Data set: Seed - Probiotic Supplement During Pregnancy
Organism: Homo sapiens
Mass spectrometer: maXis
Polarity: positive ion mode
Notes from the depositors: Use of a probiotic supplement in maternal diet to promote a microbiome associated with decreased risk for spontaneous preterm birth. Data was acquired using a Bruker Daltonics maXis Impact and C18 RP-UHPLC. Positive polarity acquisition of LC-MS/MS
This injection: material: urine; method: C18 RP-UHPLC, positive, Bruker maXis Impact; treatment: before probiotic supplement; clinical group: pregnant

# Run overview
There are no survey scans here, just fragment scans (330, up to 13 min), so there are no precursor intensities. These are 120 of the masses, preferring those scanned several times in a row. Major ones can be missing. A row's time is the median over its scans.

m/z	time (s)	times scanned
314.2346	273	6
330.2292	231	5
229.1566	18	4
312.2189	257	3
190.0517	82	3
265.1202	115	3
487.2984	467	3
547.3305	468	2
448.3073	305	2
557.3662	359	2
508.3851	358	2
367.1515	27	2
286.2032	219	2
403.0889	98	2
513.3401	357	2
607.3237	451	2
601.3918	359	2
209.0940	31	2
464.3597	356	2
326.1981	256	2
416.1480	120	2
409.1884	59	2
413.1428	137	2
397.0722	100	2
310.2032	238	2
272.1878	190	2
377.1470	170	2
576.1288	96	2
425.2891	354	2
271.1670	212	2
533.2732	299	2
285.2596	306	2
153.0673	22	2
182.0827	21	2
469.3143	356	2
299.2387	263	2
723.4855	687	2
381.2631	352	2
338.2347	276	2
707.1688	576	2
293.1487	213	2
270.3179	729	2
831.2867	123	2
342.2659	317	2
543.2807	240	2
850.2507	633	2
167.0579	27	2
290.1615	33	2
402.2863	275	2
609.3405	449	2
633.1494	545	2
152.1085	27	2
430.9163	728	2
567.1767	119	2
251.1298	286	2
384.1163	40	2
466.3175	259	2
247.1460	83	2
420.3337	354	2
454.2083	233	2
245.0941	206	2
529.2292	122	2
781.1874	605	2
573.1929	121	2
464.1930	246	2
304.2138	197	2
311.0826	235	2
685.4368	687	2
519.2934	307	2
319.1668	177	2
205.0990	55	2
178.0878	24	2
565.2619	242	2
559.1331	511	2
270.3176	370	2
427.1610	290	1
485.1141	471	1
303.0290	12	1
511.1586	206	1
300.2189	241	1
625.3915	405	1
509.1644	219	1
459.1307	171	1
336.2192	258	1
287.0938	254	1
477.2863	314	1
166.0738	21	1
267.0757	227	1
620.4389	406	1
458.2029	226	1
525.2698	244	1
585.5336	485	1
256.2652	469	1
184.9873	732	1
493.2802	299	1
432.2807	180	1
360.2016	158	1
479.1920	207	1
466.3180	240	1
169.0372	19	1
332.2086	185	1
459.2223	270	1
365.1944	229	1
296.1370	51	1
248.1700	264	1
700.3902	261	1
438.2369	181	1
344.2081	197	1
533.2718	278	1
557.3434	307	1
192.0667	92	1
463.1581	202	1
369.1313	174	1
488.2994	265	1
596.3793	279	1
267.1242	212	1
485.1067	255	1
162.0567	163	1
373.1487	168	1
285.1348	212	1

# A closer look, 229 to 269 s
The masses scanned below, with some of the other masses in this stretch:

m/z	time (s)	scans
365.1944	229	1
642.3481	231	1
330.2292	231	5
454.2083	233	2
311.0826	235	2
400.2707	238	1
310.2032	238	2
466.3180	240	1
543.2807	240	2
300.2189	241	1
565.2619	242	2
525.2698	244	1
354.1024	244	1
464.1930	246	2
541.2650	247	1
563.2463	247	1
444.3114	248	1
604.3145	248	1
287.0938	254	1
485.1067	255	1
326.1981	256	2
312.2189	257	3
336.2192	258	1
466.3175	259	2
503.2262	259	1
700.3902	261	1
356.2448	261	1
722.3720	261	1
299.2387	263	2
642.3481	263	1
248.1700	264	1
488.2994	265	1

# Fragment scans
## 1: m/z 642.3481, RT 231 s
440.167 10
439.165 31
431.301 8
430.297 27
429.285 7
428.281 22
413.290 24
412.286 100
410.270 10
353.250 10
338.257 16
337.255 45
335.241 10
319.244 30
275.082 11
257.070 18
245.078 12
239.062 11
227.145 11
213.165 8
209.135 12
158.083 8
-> Tentatively CC(CCC(=O)NCC(=O)O)C1CCC2C3C(O)CC4CC(OC5OC(C(=O)O)C(O)C(O)C5O)CCC4(C)C3CC(O)C12C or a related isomer (C32H51NO12, [M+H]+).
Peak formulas, by exact mass: 439.165 C21H27O10+ | 430.297 C26H40NO4+ | 428.281 C26H38NO4+ | 412.286 C26H38NO3+ | 353.250 C24H33O2+ | 337.255 C24H33O+ | 335.241 C24H31O+ | 319.244 C24H31+ | 227.145 C16H19O+ | 213.165 C16H21+ | 209.135 C16H17+ | 158.083 C7H12NO3+
Ranked candidates for C32H51NO12 [M+H]+: CC(CCC(=O)NCC(=O)O)C1CCC2C3C(O)CC4CC(OC5OC(C(=O)O)C(O)C(O)C5O)CCC4(C)C3CC(O)C12C (0.41) | CC(CCC(=O)NCC(=O)O)C1CCC2C3C(O)CC4CC(O)CCC4(C)C3CC(OC3OC(C(=O)O)C(O)C(O)C3O)C12C (in silico) (0.04) | CC(CCC(=O)NCC(=O)O)C1CCC2C3CCC4CC(OC5OC(C(=O)O)C(O)C(O)C5O)CC(O)C4(C)C3CC(O)C12C (0.04) | something else (0.51)

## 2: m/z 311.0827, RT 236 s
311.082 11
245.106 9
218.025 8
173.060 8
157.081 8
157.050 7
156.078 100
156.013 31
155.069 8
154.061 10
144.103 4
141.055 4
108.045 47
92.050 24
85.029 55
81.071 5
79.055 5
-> [M+H]+ of C12H14N4O4S; best candidate, uncertain: Sulfadimethoxine, COc1cc(NS(=O)(=O)c2ccc(N)cc2)nc(OC)n1. Class: Benzene and substituted derivatives.
Peak formulas, by exact mass: 311.082 C12H15N4O4S+ precursor | 245.106 C12H13N4O2+ (H2O2S lost) | 218.025 C6H8N3O4S+ (C6H7N lost) | 156.078 C6H10N3O2+ | 156.013 C6H6NO2S+ | 154.061 C6H8N3O2+ | 141.055 C7H9O3+ | 108.045 C6H6NO+ | 92.050 C6H6N+ | 85.029 C4H5O2+ | 81.071 C6H9+ | 79.055 C6H7+
Ranked candidates for C12H14N4O4S [M+H]+: Sulfadimethoxine, COc1cc(NS(=O)(=O)c2ccc(N)cc2)nc(OC)n1 (0.58) | sulphamoprine, COc1cc(OC)nc(NS(=O)(=O)c2ccc(N)cc2)n1 (0.15) | Sulfadoxine, COc1ncnc(NS(=O)(=O)c2ccc(N)cc2)c1OC (0.10) | something else (0.17)

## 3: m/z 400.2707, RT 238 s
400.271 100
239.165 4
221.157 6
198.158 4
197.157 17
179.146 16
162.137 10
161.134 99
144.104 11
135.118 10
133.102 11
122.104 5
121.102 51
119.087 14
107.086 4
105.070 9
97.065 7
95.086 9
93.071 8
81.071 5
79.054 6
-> Tentatively the lipid CAR 14:2;O2 (C21H37NO6, [M+H]+).
Peak formulas, by exact mass: 400.271 C21H38NO6+ precursor | 239.165 C14H23O3+ | 221.157 C14H21O2+ | 197.157 C12H21O2+ | 179.146 C12H19O+ | 161.134 C12H17+ | 144.104 C7H14NO2+ | 135.118 C10H15+ | 133.102 C10H13+ | 121.102 C9H13+ | 119.087 C9H11+ | 107.086 C8H11+ | 105.070 C8H9+ | 97.065 C6H9O+ | 95.086 C7H11+ | 93.071 C7H9+ | 81.071 C6H9+ | 79.054 C6H7+

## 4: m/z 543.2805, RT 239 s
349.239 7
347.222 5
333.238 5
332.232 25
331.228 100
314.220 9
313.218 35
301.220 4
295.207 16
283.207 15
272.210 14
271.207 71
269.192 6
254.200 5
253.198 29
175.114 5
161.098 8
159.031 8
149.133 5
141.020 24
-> C27H43O11+; most likely C27H42O11 as [M+H]+. No structure assigned. Class: Steroids and steroid derivatives.
Peak formulas, by exact mass: 349.239 C21H33O4+ | 347.222 C21H31O4+ | 331.228 C21H31O3+ | 313.218 C21H29O2+ | 301.220 C20H29O2+ | 295.207 C21H27O+ | 283.207 C20H27O+ | 271.207 C19H27O+ | 269.192 C19H25O+ | 253.198 C19H25+ | 175.114 C12H15O+ | 161.098 C11H13O+ | 159.031 C6H7O5+ | 149.133 C11H17+ | 141.020 C6H5O4+
Ranked candidates for C27H42O11 [M+H]+: CC12CCC(OC3OC(C(=O)O)C(O)C(O)C3O)CC1CCC1C2C(=O)CC2(C)C1CCC2(O)C(O)CO (0.23) | Cortolone-3-glucuronide, CC12CC(OC3OC(C(=O)O)C(O)C(O)C3O)CCC1CCC1C2C(=O)CC2(C)C1CCC2(O)C(O)CO (0.13) | CC12CCC(O)CC1CCC1C2C(O)CC2(C)C1CCC2(O)C(=O)COC1OC(C(=O)O)C(O)C(O)C1O (0.05) | something else (0.59)

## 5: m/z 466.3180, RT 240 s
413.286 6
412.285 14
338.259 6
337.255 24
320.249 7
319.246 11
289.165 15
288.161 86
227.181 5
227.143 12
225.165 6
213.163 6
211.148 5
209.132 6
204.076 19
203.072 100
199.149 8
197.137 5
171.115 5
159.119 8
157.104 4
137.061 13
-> Best ion formula, uncertain: C26H44NO6+. This scan alone may not settle the call.
Peak formulas, by exact mass: 337.255 C24H33O+ | 320.249 C16H34NO5+ | 319.246 C24H31+ | 227.181 C17H23+ | 227.143 C16H19O+ | 225.165 C17H21+ | 213.163 C16H21+ | 211.148 C16H19+ | 203.072 C12H11O3+ | 199.149 C15H19+ | 159.119 C12H15+ | 157.104 C12H13+ | 137.061 C8H9O2+

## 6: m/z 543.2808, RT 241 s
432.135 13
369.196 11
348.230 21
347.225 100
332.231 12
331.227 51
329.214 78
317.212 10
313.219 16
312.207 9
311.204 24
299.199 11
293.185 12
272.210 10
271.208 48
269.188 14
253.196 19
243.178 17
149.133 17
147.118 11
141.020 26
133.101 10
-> C27H43O11+; most likely C27H42O11 as [M+H]+. No structure assigned.
Peak formulas, by exact mass: 369.196 C19H29O7+ | 347.225 C21H31O4+ | 331.227 C21H31O3+ | 329.214 C21H29O3+ | 317.212 C20H29O3+ | 313.219 C21H29O2+ | 271.208 C19H27O+ | 253.196 C19H25+ | 243.178 C17H23O+ | 149.133 C11H17+ | 147.118 C11H15+ | 141.020 C6H5O4+ | 133.101 C10H13+
Ranked candidates for C27H42O11 [M+H]+: Cortolone-3-glucuronide, CC12CC(OC3OC(C(=O)O)C(O)C(O)C3O)CCC1CCC1C2C(=O)CC2(C)C1CCC2(O)C(O)CO (0.27) | CC12CCC(O)CC1CCC1C2C(O)CC2(C)C1CCC2(O)C(=O)COC1OC(C(=O)O)C(O)C(O)C1O (0.10) | CC12CCC(OC3OC(C(=O)O)C(O)C(O)C3O)CC1CCC1C2C(=O)CC2(C)C1CCC2(O)C(O)CO (0.09) | CC12CCC(O)CC1CCC1C2C(=O)CC2(C)C1CCC2(OC(=O)C(O)C(O)C(O)C(O)CO)C(=O)CO (0.05) | something else (0.49)

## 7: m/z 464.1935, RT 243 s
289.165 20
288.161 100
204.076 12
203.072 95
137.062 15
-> C23H30NO9+; most likely C23H29NO9 as [M+H]+. No structure assigned. Class: Organooxygen compounds.
Peak formulas, by exact mass: 288.161 C17H22NO3+ | 203.072 C12H11O3+ | 137.062 C8H9O2+
Ranked candidates for C23H29NO9 [M+H]+: COc1cc(C=CC=CC(=O)N2CCCCC2)ccc1OC1OC(C(=O)O)C(O)C(O)C1O (in silico) (0.21) | COc1ccc(C=CC=CC(=O)N2CCCCC2)cc1OC1OC(C(=O)O)C(O)C(O)C1O (in silico) (0.03) | something else (0.76)

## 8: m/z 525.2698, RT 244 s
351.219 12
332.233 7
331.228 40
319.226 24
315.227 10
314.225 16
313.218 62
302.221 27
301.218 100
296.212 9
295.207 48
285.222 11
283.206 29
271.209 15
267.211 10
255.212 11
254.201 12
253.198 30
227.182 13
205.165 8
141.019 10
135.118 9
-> Comes out with scan 4, and the two masses fit one molecule, C27H42O11, as [M+H]+ there and [M+H-H2O]+ here. The ion is then C27H41O10+.
Peak formulas, by exact mass: 351.219 C20H31O5+ | 331.228 C21H31O3+ | 319.226 C20H31O3+ | 313.218 C21H29O2+ | 301.218 C20H29O2+ | 295.207 C21H27O+ | 285.222 C20H29O+ | 283.206 C20H27O+ | 271.209 C19H27O+ | 267.211 C20H27+ | 255.212 C19H27+ | 253.198 C19H25+ | 227.182 C17H23+ | 141.019 C6H5O4+ | 135.118 C10H15+
Ranked candidates for C27H40O10 [M+H]+: CC12CC(=O)C3C(CCC4CC(O)CCC43C)C1CCC2C(=O)COC1OC(C(=O)O)C(O)C(O)C1O (0.08) | CC12CC(=O)C3C(CCC4CC(OC5OC(C(=O)O)C(O)C(O)C5O)CCC43C)C1CCC2C(=O)CO (0.07) | CC12CCC(=O)CC1CCC1C2CCC2(C)C1CCC2(O)C(=O)COC1OC(C(=O)O)C(O)C(O)C1O (in silico) (0.03) | something else (0.82)

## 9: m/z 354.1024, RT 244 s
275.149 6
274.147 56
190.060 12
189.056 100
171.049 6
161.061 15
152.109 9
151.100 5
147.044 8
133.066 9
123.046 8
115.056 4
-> C16H20NO6S+; most likely C16H19NO6S as [M+H]+. No structure assigned.
Peak formulas, by exact mass: 274.147 C16H20NO3+ (SO3 lost) | 189.056 C11H9O3+ | 171.049 C8H11O2S+ | 161.061 C10H9O2+ | 152.109 C9H14NO+ | 151.100 C6H15O4+ | 147.044 C9H7O2+ | 133.066 C9H9O+ | 123.046 C7H7O2+ | 115.056 C9H7+
Ranked candidates for C16H19NO6S [M+H]+: O=C(C=CC=Cc1ccc(O)c(OS(=O)(=O)O)c1)N1CCCCC1 (in silico) (0.08) | O=C(C=CC=Cc1ccc(OS(=O)(=O)O)c(O)c1)N1CCCCC1 (in silico) (0.07) | something else (0.85)

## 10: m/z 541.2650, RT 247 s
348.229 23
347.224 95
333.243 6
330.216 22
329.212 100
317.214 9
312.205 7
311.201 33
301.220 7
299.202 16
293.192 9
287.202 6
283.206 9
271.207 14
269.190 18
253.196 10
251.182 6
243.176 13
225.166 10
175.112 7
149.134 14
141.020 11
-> Tentatively CC12CCC(OC3OC(C(=O)O)C(O)C(O)C3O)CC1CCC1C2C(=O)CC2(C)C1CCC2(O)C(=O)CO or a related isomer (C27H40O11, [M+H]+). Class: Steroids and steroid derivatives.
Peak formulas, by exact mass: 347.224 C21H31O4+ | 333.243 C21H33O3+ | 329.212 C21H29O3+ | 317.214 C20H29O3+ | 311.201 C21H27O2+ | 301.220 C20H29O2+ | 299.202 C20H27O2+ | 293.192 C21H25O+ | 287.202 C19H27O2+ | 283.206 C20H27O+ | 271.207 C19H27O+ | 269.190 C19H25O+ | 253.196 C19H25+ | 251.182 C19H23+ | 243.176 C17H23O+ | 225.166 C17H21+ | 175.112 C12H15O+ | 149.134 C11H17+ | 141.020 C6H5O4+
Ranked candidates for C27H40O11 [M+H]+: CC12CCC(OC3OC(C(=O)O)C(O)C(O)C3O)CC1CCC1C2C(=O)CC2(C)C1CCC2(O)C(=O)CO (0.33) | CC12CCC(O)CC1CCC1C2C(=O)CC2(C)C1CCC2(O)C(=O)COC1OC(C(=O)O)C(O)C(O)C1O (0.23) | something else (0.44)

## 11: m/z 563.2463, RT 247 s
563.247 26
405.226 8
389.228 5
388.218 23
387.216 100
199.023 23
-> Comes out with scan 10, and the two masses fit one molecule, C27H40O11, as [M+H]+ there and [M+Na]+ here. The ion is then C27H40NaO11+.
Peak formulas, by exact mass: 563.247 C27H40NaO11+ precursor | 405.226 C21H34NaO6+ | 387.216 C21H32NaO5+
Ranked candidates for C27H40O11 [M+Na]+: Tetrahydroaldosterone-3-glucuronide, CC12CCC(OC3OC(C(=O)O)C(O)C(O)C3O)CC1CCC1C2C2CC3(C(O)O2)C(C(=O)CO)CCC13 (0.16) | CC12CCC(O)CC1CCC1C2C(=O)CC2(C)C1CCC2(O)C(=O)COC1OC(C(=O)O)C(O)C(O)C1O (0.12) | something else (0.72)

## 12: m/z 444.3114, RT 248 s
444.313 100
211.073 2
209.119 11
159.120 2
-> Best ion formula, uncertain: C27H42NO4+. This scan alone may not settle the call.
Peak formulas, by exact mass: 444.313 C27H42NO4+ precursor | 209.119 C12H17O3+ | 159.120 C12H15+

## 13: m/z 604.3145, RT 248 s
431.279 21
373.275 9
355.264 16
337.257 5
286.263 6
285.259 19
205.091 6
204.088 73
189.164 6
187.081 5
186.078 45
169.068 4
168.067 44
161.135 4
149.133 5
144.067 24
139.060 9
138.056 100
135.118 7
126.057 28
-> Tentative formulas, best first: C32H46NO10+, score 0.31.

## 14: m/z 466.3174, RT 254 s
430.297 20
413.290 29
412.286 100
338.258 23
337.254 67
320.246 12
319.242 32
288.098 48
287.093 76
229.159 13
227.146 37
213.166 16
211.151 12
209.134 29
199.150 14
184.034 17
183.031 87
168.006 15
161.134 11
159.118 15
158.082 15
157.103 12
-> Likely glycocholic acid, CC(CCC(=O)NCC(=O)O)C1CCC2C3C(O)CC4CC(O)CCC4(C)C3CC(O)C12C or a close isomer (C26H43NO6, [M+H]+). Class: Steroids and steroid derivatives.
Peak formulas, by exact mass: 430.297 C26H40NO4+ (2 H2O lost) | 337.254 C24H33O+ | 319.242 C24H31+ | 229.159 C16H21O+ | 227.146 C16H19O+ | 213.166 C16H21+ | 211.151 C16H19+ | 209.134 C16H17+ | 199.150 C15H19+ | 183.031 C8H7O5+ | 161.134 C12H17+ | 159.118 C12H15+ | 158.082 C7H12NO3+ | 157.103 C12H13+

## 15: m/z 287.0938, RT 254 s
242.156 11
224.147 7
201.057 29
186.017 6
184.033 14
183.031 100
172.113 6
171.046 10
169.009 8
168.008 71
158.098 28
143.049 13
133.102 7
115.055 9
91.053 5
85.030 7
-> C16H15O5+; most likely C16H14O5 as [M+H]+. No structure assigned.
Peak formulas, by exact mass: 201.057 C12H9O3+ (C4H6O2 lost) | 183.031 C8H7O5+ | 171.046 C11H7O2+ | 143.049 C10H7O+ | 115.055 C9H7+ | 85.030 C4H5O2+
Ranked candidates for C16H14O5 [M+H]+: Dihydrooroxylin A, COc1c(O)cc2c(c1O)C(=O)CC(c1ccccc1)O2 (0.13) | Dihydrowogonin, COc1c(O)cc(O)c2c1OC(c1ccccc1)CC2=O (0.10) | 6,8-dihydroxy-5-methoxy-2-phenyl-2,3-dihydrochromen-4-one, COc1c(O)cc(O)c2c1C(=O)CC(c1ccccc1)O2 (0.06) | 5,6-dihydroxy-8-methoxy-2-phenyl-2,3-dihydrochromen-4-one, COc1cc(O)c(O)c2c1OC(c1ccccc1)CC2=O (0.04) | something else (0.67)

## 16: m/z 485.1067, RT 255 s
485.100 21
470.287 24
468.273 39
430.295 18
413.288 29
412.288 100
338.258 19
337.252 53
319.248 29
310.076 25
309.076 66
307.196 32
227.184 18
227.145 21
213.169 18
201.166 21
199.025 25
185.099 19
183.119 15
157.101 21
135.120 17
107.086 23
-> Best ion formula, uncertain: C22H22NaO11+. This ion alone may not settle the call. Much of the strong signal is not assigned to this ion.

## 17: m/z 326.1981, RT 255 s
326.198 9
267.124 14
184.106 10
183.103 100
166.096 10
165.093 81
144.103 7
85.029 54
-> acylcarnitine; CAR 10:3;O; C17H27NO5; [M+H]+. The places of the oxygens and of any double bond are not determined.
Peak formulas, by exact mass: 326.198 C17H28NO5+ precursor | 267.124 C14H19O5+ (C3H9N lost) | 183.103 C10H15O3+ | 165.093 C10H13O2+ | 144.103 C7H14NO2+ | 85.029 C4H5O2+

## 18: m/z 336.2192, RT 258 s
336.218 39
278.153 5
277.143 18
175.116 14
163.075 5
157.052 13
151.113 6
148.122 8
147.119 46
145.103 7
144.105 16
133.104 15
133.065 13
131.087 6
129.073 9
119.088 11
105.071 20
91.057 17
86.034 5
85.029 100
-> Tentatively the lipid CAR 12:4 (C19H29NO4, [M+H]+).
Peak formulas, by exact mass: 336.218 C19H30NO4+ precursor | 277.143 C16H21O4+ (C3H9N lost) | 163.075 C10H11O2+ | 157.052 C7H9O4+ | 151.113 C10H15O+ | 147.119 C11H15+ | 145.103 C11H13+ | 144.105 C7H14NO2+ | 133.104 C10H13+ | 133.065 C9H9O+ | 131.087 C10H11+ | 129.073 C10H9+ | 119.088 C9H11+ | 105.071 C8H9+ | 91.057 C7H7+ | 85.029 C4H5O2+

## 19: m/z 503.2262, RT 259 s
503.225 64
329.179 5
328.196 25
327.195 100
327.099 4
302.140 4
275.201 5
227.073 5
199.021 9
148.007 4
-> C25H36NaO9+; most likely C25H36O9 as [M+Na]+. No structure assigned.
Peak formulas, by exact mass: 503.225 C25H36NaO9+ precursor | 327.195 C19H28NaO3+ | 227.073 C14H11O3+
Ranked candidates for C25H36O9 [M+Na]+: 11-Oxo-androsterone glucuronide, CC12CC(=O)C3C(CCC4CC(OC5OC(C(=O)O)C(O)C(O)C5O)CCC43C)C1CCC2=O (0.22) | something else (0.78)

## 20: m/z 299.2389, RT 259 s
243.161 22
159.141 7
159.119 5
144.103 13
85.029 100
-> Ion formula C21H31O+; adduct and structure open. This scan alone may not settle the call. Much of the strong signal is not assigned to this ion.

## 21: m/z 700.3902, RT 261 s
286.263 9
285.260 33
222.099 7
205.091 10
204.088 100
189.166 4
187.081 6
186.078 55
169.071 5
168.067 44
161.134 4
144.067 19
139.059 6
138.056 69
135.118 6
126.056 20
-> Ion formula C35H58NO13+; adduct and structure open. Class: Steroids and steroid derivatives.
Peak formulas, by exact mass: 285.260 C21H33+ | 222.099 C8H16NO6+ | 204.088 C8H14NO5+ | 189.166 C14H21+ | 186.078 C8H12NO4+ | 168.067 C8H10NO3+ | 161.134 C12H17+ | 144.067 C6H10NO3+ | 138.056 C7H8NO2+ | 135.118 C10H15+ | 126.056 C6H8NO2+

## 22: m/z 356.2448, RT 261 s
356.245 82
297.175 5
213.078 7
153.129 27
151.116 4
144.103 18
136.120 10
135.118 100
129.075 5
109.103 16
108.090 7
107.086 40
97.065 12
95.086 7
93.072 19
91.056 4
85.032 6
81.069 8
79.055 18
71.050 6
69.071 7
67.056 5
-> C19H34NO5+; most likely C19H33NO5 as [M+H]+. No structure assigned.
Peak formulas, by exact mass: 356.245 C19H34NO5+ precursor | 297.175 C16H25O5+ (C3H9N lost) | 213.078 C10H13O5+ | 153.129 C10H17O+ | 144.103 C7H14NO2+ | 135.118 C10H15+ | 109.103 C8H13+ | 107.086 C8H11+ | 97.065 C6H9O+ | 95.086 C7H11+ | 93.072 C7H9+ | 91.056 C7H7+ | 81.069 C6H9+ | 79.055 C6H7+ | 71.050 C4H7O+ | 69.071 C5H9+ | 67.056 C5H7+

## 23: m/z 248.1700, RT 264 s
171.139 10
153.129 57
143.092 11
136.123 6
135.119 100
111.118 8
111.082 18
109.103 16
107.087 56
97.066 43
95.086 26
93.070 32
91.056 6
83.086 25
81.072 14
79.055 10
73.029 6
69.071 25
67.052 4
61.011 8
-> Ion formula C12H26NO2S+; adduct and structure open. This ion alone may not settle the call.
Peak formulas, by exact mass: 171.139 C10H19O2+ (C2H7NS lost) | 153.129 C10H17O+ | 143.092 C8H15S+ | 135.119 C10H15+ | 111.118 C8H15+ | 111.082 C7H11O+ | 109.103 C8H13+ | 107.087 C8H11+ | 97.066 C6H9O+ | 95.086 C7H11+ | 93.070 C7H9+ | 91.056 C7H7+ | 83.086 C6H11+ | 81.072 C6H9+ | 79.055 C6H7+ | 73.029 C3H5O2+ | 69.071 C5H9+ | 61.011 C2H5S+

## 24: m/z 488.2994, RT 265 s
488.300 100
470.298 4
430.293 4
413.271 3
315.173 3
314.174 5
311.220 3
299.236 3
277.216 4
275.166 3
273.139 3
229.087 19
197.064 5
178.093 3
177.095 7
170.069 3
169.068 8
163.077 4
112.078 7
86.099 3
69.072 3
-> [M+Na]+ of C26H43NO6, probably glycocholic acid, CC(CCC(=O)NCC(=O)O)C1CCC2C3C(O)CC4CC(O)CCC4(C)C3CC(O)C12C. Class: Steroids and steroid derivatives. This ion alone may not settle the call.
Peak formulas, by exact mass: 488.300 C26H43NNaO6+ precursor | 430.293 C24H41NNaO4+ (C2H2O2 lost) | 413.271 C24H38NaO4+ (C2H5NO2 lost) | 314.174 C17H25NNaO3+ | 311.220 C16H32NaO4+ | 299.236 C19H32NaO+ | 273.139 C13H21O6+ | 197.064 C13H9O2+ | 177.095 C11H13O2+ | 169.068 C12H9O+ | 163.077 C10H11O2+ | 112.078 C6H10NO+ | 86.099 C5H12N+ | 69.072 C5H9+

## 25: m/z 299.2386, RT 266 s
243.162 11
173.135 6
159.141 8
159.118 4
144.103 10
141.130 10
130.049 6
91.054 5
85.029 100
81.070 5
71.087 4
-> Ion formula C21H31O+; adduct and structure open. This scan alone may not settle the call. Much of the strong signal is not assigned to this ion.

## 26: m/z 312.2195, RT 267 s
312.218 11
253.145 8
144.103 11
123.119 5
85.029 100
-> Fragments are those of a acylcarnitine. Mass fits CAR 10:2, C17H29NO4, as [M+H]+.
Peak formulas, by exact mass: 312.218 C17H30NO4+ precursor | 253.145 C14H21O4+ (C3H9N lost) | 144.103 C7H14NO2+ | 123.119 C9H15+ | 85.029 C4H5O2+

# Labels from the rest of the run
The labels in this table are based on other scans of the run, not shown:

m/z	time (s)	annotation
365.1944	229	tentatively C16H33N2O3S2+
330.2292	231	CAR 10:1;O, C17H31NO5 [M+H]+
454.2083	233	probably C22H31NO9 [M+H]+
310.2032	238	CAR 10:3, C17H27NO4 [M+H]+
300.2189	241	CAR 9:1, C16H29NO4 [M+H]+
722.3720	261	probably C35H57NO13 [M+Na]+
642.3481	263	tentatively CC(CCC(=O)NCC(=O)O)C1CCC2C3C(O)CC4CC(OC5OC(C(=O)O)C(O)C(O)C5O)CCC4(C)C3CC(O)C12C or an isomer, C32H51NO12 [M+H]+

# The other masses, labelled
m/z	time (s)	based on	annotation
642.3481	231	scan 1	tentatively CC(CCC(=O)NCC(=O)O)C1CCC2C3C(O)CC4CC(OC5OC(C(=O)O)C(O)C(O)C5O)CCC4(C)C3CC(O)C12C or an isomer, C32H51NO12 [M+H]+
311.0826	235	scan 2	tentatively Sulfadimethoxine, C12H14N4O4S [M+H]+, often an added standard
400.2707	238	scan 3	tentatively CAR 14:2;O2, C21H37NO6 [M+H]+
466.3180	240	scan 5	tentatively C26H44NO6+
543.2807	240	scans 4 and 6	probably C27H42O11 [M+H]+
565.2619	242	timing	probably [M+Na]+ of the molecule that gives 543.2807 (C27H42O11)
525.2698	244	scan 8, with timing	probably [M+H-H2O]+ of the molecule that gives 543.2807 (C27H42O11)
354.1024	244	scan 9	probably C16H19NO6S [M+H]+
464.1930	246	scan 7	probably C23H29NO9 [M+H]+
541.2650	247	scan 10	tentatively CC12CCC(OC3OC(C(=O)O)C(O)C(O)C3O)CC1CCC1C2C(=O)CC2(C)C1CCC2(O)C(=O)CO or an isomer, C27H40O11 [M+H]+
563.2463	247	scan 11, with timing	probably [M+Na]+ of the molecule that gives 541.2650 (C27H40O11)
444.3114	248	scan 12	tentatively C27H42NO4+
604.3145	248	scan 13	unassigned
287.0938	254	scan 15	probably C16H14O5 [M+H]+
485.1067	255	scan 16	tentatively C22H22NaO11+ (the spectrum may be mixed)
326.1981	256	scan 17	CAR 10:3;O, C17H27NO5 [M+H]+
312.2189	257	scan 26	CAR 10:2, C17H29NO4 [M+H]+
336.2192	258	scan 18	tentatively CAR 12:4, C19H29NO4 [M+H]+
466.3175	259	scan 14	likely glycocholic acid or an isomer, C26H43NO6 [M+H]+
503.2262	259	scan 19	probably C25H36O9 [M+Na]+
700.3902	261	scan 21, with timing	probably [M+H]+ of the molecule that gives 722.3720 (C35H57NO13)
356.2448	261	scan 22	probably C19H33NO5 [M+H]+
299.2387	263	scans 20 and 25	probably C21H31O+ (the spectrum may be mixed)
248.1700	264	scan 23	probably C12H26NO2S+
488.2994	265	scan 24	likely glycocholic acid, C26H43NO6 [M+Na]+

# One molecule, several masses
- At 240 s, 3 masses probably come from one molecule, C27H42O11: 543.2807 [M+H]+, 565.2619 [M+Na]+ and 525.2698 [M+H-H2O]+.
- At 247 s, 2 masses probably come from one molecule, tentatively CC12CCC(OC3OC(C(=O)O)C(O)C(O)C3O)CC1CCC1C2C(=O)CC2(C)C1CCC2(O)C(=O)CO or an isomer (C27H40O11): 541.2650 [M+H]+ and 563.2463 [M+Na]+.
- At 261 s, 2 masses probably come from one molecule, C35H57NO13: 722.3720 [M+Na]+ and 700.3902 [M+H]+.